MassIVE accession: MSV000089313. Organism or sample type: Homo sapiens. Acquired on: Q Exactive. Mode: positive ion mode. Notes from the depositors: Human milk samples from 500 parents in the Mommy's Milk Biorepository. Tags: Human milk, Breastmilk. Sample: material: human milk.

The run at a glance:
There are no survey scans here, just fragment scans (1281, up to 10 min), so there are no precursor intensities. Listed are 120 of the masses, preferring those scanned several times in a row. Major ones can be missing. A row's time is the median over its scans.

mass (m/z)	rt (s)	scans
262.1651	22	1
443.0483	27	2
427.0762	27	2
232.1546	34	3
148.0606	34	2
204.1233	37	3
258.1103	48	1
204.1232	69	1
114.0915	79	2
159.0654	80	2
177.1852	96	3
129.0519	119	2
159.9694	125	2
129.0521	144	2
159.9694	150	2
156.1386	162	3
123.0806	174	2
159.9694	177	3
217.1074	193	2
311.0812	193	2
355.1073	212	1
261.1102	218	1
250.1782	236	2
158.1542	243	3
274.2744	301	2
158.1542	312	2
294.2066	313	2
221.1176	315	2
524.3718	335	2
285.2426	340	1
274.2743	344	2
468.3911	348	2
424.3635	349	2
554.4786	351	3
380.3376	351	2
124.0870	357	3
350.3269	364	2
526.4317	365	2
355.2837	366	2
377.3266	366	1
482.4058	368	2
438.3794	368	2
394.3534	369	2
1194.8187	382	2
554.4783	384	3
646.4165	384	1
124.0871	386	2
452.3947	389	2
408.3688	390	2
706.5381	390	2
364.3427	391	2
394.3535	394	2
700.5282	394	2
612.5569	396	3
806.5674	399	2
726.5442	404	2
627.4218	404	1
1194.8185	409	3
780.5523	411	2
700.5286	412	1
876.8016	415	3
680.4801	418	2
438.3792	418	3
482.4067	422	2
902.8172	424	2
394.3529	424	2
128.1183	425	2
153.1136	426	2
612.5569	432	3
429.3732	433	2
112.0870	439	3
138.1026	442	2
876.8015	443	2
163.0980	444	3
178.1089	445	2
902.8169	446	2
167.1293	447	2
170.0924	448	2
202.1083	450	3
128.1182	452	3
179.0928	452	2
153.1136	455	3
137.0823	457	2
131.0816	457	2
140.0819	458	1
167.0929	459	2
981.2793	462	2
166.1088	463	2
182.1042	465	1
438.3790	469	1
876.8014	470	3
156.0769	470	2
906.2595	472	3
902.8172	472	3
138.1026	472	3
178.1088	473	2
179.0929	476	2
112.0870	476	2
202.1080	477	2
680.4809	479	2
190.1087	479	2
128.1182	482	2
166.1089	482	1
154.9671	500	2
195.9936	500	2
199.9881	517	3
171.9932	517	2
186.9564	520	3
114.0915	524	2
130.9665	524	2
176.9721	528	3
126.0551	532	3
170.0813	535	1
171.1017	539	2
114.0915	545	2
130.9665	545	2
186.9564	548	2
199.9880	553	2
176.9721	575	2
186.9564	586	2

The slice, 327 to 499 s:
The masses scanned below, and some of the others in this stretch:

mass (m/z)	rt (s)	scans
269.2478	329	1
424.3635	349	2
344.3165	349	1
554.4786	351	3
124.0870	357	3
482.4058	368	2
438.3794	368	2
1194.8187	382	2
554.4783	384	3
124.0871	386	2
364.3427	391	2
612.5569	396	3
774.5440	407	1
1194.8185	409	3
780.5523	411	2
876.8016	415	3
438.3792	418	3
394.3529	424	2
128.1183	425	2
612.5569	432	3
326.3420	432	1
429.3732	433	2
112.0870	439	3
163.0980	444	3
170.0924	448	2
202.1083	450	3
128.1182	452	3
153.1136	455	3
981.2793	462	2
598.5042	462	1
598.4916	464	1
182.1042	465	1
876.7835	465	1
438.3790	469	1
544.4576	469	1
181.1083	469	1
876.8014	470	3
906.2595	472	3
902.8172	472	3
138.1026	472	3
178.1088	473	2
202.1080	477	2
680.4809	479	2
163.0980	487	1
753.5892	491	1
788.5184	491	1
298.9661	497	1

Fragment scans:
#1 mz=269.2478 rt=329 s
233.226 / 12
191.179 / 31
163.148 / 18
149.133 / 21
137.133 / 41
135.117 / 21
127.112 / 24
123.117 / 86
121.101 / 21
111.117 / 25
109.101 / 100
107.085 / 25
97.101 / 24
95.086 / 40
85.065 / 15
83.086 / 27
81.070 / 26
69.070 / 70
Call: Likely formula C17H32O2 ([M+H]+, ion C17H33O2+).
Assigned peaks: m/z 69.070 C5H9+ | m/z 81.070 C6H9+ | m/z 83.086 C6H11+ | m/z 85.065 C5H9O+ | m/z 95.086 C7H11+ | m/z 97.101 C7H13+ | m/z 107.085 C8H11+ | m/z 109.101 C8H13+ | m/z 111.117 C8H15+ | m/z 121.101 C9H13+ | m/z 123.117 C9H15+ | m/z 127.112 C8H15O+ | m/z 135.117 C10H15+ | m/z 137.133 C10H17+ | m/z 191.179 C14H23+ | m/z 233.226 C17H29+
Ranked candidates for C17H32O2 [M+H]+: CC(O)CC1C(C)(O)CCC2C(C)(C)CCCC21C (0.16) | not listed (0.84)

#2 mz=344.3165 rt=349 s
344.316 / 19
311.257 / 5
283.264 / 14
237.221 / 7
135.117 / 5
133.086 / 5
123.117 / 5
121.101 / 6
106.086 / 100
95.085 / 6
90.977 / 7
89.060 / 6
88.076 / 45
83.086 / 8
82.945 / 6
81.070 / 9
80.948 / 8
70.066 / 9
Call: The ion is C20H42NO3+.
Assigned peaks: m/z 70.066 C4H8N+ | m/z 81.070 C6H9+ | m/z 83.086 C6H11+ | m/z 88.076 C4H10NO+ | m/z 95.085 C7H11+ | m/z 106.086 C4H12NO2+ | m/z 121.101 C9H13+ | m/z 123.117 C9H15+ | m/z 135.117 C10H15+ | m/z 283.264 C18H35O2+ | m/z 344.316 C20H42NO3+ (precursor)
Ranked candidates for C20H41NO3 [M+H]+: N,N-bis(2-hydroxyethyl)hexadecanamide, CCCCCCCCCCCCCCCC(=O)N(CCO)CCO (0.24) | not listed (0.76)

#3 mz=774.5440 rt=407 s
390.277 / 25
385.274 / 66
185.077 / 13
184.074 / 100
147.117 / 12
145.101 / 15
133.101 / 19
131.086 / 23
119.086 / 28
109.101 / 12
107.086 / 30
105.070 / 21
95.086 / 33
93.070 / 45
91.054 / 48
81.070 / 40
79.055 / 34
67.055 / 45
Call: The ion is C45H77NO7P+. Class: Glycerophospholipids.
Assigned peaks: m/z 67.055 C5H7+ | m/z 79.055 C6H7+ | m/z 81.070 C6H9+ | m/z 91.054 C7H7+ | m/z 93.070 C7H9+ | m/z 95.086 C7H11+ | m/z 105.070 C8H9+ | m/z 107.086 C8H11+ | m/z 109.101 C8H13+ | m/z 119.086 C9H11+ | m/z 131.086 C10H11+ | m/z 133.101 C10H13+ | m/z 145.101 C11H13+ | m/z 147.117 C11H15+ | m/z 184.074 C5H15NO4P+ | m/z 385.274 C25H37O3+ | m/z 390.277 C20H41NO4P+

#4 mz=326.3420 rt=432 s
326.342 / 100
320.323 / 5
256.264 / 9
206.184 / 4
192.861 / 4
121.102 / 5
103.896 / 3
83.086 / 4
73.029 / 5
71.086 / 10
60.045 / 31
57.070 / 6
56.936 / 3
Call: The ion is C21H44NO+.
Assigned peaks: m/z 57.070 C4H9+ | m/z 60.045 C2H6NO+ | m/z 71.086 C5H11+ | m/z 83.086 C6H11+ | m/z 121.102 C9H13+ | m/z 256.264 C16H34NO+ | m/z 326.342 C21H44NO+ (precursor)
Ranked candidates for C21H43NO [M+H]+: N-nonadecylacetamide, CCCCCCCCCCCCCCCCCCCNC(C)=O (0.13) | not listed (0.87)

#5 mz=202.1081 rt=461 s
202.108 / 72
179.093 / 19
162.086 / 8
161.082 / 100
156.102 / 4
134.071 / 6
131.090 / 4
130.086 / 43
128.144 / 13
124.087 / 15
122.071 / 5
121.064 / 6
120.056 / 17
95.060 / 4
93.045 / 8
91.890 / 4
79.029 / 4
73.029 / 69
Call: Ion formula probably C10H12N5+. A better scan would help confirm this.

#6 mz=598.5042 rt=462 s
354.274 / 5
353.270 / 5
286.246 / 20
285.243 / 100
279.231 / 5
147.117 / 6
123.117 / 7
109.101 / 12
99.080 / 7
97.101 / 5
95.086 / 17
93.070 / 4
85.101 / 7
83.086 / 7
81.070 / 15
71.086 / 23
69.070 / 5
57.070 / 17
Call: Ion formula probably C35H68NO6+.
Assigned peaks: m/z 57.070 C4H9+ | m/z 69.070 C5H9+ | m/z 71.086 C5H11+ | m/z 81.070 C6H9+ | m/z 83.086 C6H11+ | m/z 85.101 C6H13+ | m/z 93.070 C7H9+ | m/z 95.086 C7H11+ | m/z 97.101 C7H13+ | m/z 99.080 C6H11O+ | m/z 109.101 C8H13+ | m/z 123.117 C9H15+ | m/z 147.117 C11H15+ | m/z 279.231 C18H31O2+ | m/z 285.243 C17H33O3+

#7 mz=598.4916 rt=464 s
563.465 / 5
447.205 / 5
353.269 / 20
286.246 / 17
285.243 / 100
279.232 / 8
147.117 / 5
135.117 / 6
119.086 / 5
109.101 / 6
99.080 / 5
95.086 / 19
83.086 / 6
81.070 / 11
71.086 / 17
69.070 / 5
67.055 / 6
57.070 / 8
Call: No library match. No confident formula. Small ions: 147.117 C11H15+, 135.117 C10H15+, 109.101 C8H13+, 99.080 C6H11O+, 95.086 C7H11+, 83.086 C6H11+, 81.070 C6H9+, 71.086 C5H11+, 67.055 C5H7+, 57.070 C4H9+.

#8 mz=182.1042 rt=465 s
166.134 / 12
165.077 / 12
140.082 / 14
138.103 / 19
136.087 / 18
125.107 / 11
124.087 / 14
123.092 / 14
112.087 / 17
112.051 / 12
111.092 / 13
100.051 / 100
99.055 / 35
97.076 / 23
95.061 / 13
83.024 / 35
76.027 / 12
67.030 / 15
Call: Likely formula C7H11N5O ([M+H]+, ion C7H12N5O+).
Assigned peaks: m/z 67.030 C3H3N2+ | m/z 83.024 C3H3N2O+ | m/z 95.061 C5H7N2+ | m/z 97.076 C5H9N2+ | m/z 99.055 C4H7N2O+ | m/z 100.051 C3H6N3O+ | m/z 111.092 C6H11N2+ | m/z 112.051 C4H6N3O+ | m/z 112.087 C5H10N3+ | m/z 124.087 C6H10N3+ | m/z 140.082 C6H10N3O+ | m/z 165.077 C7H9N4O+

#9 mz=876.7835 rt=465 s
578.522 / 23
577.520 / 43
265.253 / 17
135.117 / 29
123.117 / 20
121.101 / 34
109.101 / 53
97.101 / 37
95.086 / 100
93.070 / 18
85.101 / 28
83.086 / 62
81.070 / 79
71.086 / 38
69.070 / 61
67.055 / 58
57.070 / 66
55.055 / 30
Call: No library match. No confident formula. Small ions: 135.117 C10H15+, 123.117 C9H15+, 121.101 C9H13+, 109.101 C8H13+, 97.101 C7H13+, 95.086 C7H11+, 93.070 C7H9+, 85.101 C6H13+, 83.086 C6H11+, 81.070 C6H9+, 71.086 C5H11+, 69.070 C5H9+, 67.055 C5H7+.

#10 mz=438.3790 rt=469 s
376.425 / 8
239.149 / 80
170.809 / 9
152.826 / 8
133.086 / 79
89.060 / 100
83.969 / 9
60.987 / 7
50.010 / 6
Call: Likely formula C23H48O6 ([M+NH4]+, ion C23H52NO6+). Class: Organooxygen compounds.
Assigned peaks: m/z 239.149 C10H23O6+
Ranked candidates for C23H48O6 [M+NH4]+: 2-[2-[2-[2-(2-tridecoxyethoxy)ethoxy]ethoxy]ethoxy]ethanol, CCCCCCCCCCCCCOCCOCCOCCOCCOCCO (0.13) | CCCCCCCCCCCC(C)OCCOCCOCCOCCOCCO (in silico) (0.08) | CCCCCCCC(CCCCC)OCCOCCOCCOCCOCCO (0.03) | not listed (0.76)

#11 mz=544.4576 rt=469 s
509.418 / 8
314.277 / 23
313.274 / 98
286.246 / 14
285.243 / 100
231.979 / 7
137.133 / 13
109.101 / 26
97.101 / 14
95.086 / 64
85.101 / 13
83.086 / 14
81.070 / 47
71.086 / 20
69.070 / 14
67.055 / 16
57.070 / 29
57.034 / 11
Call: Ion formula probably C31H62NO6+.
Assigned peaks: m/z 57.034 C3H5O+ | m/z 57.070 C4H9+ | m/z 67.055 C5H7+ | m/z 69.070 C5H9+ | m/z 71.086 C5H11+ | m/z 81.070 C6H9+ | m/z 83.086 C6H11+ | m/z 85.101 C6H13+ | m/z 95.086 C7H11+ | m/z 97.101 C7H13+ | m/z 109.101 C8H13+ | m/z 137.133 C10H17+ | m/z 285.243 C17H33O3+ | m/z 313.274 C19H37O3+

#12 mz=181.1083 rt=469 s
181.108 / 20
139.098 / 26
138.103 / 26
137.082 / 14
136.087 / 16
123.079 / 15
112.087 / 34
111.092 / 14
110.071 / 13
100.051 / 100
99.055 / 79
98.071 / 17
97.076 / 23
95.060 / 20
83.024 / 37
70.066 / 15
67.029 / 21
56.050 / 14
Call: Ion formula probably C8H13N4O+. This ion alone may not settle the call.
Assigned peaks: m/z 56.050 C3H6N+ | m/z 67.029 C3H3N2+ | m/z 70.066 C4H8N+ | m/z 83.024 C3H3N2O+ | m/z 95.060 C5H7N2+ | m/z 97.076 C5H9N2+ | m/z 98.071 C4H8N3+ | m/z 99.055 C4H7N2O+ | m/z 100.051 C3H6N3O+ | m/z 110.071 C5H8N3+ | m/z 111.092 C6H11N2+ | m/z 112.087 C5H10N3+ | m/z 123.079 C6H9N3+• | m/z 136.087 C7H10N3+ | m/z 137.082 C6H9N4+ | m/z 138.103 C7H12N3+ | m/z 139.098 C6H11N4+ | m/z 181.108 C8H13N4O+ (precursor)

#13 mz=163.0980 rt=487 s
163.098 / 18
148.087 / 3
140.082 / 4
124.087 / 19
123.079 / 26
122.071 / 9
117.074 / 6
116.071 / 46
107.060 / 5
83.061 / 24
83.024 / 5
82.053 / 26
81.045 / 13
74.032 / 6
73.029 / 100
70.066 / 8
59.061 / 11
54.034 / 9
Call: The ion is C8H11N4+. Some main peaks are unassigned, so the spectrum may be mixed.

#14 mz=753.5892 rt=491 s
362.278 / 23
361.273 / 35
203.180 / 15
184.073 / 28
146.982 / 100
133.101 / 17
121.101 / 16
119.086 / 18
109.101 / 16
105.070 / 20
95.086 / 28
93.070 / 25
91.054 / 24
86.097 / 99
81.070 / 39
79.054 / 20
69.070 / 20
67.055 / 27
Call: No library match. Candidate ion formulas, none certain: C41H83N2NaO6P+, score 0.46. Small ions: 133.101 C10H13+, 121.101 C9H13+, 119.086 C9H11+, 109.101 C8H13+, 105.070 C8H9+, 95.086 C7H11+, 93.070 C7H9+, 91.054 C7H7+, 86.097 C5H12N+, 81.070 C6H9+, 79.054 C6H7+, 69.070 C5H9+, 67.055 C5H7+.

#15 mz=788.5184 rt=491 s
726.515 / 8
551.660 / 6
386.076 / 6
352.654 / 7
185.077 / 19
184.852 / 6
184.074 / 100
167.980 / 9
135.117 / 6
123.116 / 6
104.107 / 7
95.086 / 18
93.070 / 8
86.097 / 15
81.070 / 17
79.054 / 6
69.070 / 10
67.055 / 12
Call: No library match. No confident formula. Small ions: 135.117 C10H15+, 104.107 C5H14NO+, 95.086 C7H11+, 93.070 C7H9+, 86.097 C5H12N+, 81.070 C6H9+, 79.054 C6H7+, 69.070 C5H9+, 67.055 C5H7+.

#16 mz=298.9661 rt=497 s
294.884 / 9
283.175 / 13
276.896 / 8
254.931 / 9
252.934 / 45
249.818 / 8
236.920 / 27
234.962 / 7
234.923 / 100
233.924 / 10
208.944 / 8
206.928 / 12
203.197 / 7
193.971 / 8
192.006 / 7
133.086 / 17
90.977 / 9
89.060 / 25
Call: Reads as inorganic or metal-containing ion.

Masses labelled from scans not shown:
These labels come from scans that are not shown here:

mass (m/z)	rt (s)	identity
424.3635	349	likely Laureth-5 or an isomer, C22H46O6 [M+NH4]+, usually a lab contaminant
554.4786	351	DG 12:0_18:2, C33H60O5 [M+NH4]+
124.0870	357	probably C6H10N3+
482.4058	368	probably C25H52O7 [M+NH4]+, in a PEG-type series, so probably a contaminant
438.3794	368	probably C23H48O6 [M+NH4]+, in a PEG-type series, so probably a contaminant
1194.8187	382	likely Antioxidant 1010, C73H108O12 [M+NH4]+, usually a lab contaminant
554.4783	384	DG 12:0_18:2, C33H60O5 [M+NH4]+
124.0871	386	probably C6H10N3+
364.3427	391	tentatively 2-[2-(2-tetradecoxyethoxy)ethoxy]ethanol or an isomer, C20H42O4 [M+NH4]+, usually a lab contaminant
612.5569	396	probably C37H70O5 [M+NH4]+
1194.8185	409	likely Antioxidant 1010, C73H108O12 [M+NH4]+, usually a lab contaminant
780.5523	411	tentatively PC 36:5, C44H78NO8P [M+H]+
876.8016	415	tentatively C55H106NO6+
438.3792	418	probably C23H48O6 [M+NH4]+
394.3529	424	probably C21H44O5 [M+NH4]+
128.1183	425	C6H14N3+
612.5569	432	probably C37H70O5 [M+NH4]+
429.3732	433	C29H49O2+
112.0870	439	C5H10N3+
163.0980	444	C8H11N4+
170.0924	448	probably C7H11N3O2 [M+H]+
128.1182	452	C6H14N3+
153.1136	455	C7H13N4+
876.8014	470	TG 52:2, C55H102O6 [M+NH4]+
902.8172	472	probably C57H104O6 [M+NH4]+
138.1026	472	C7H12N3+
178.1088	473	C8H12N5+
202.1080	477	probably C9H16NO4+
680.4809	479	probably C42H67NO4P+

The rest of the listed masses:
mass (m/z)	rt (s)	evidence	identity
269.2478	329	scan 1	probably C17H32O2 [M+H]+
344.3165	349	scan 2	C20H42NO3+
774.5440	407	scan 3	C45H77NO7P+
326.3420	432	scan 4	C21H44NO+
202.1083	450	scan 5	tentatively C10H12N5+
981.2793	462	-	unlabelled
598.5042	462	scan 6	tentatively C35H68NO6+
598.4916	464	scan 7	unlabelled
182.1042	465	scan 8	probably C7H11N5O [M+H]+
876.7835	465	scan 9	unlabelled
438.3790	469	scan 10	probably C23H48O6 [M+NH4]+
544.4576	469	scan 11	tentatively C31H62NO6+
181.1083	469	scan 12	tentatively C8H13N4O+
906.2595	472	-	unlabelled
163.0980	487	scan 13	probably C8H11N4+ (the spectrum may be mixed)
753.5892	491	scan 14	unlabelled
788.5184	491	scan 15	unlabelled
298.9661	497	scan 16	probably an inorganic or metal-containing ion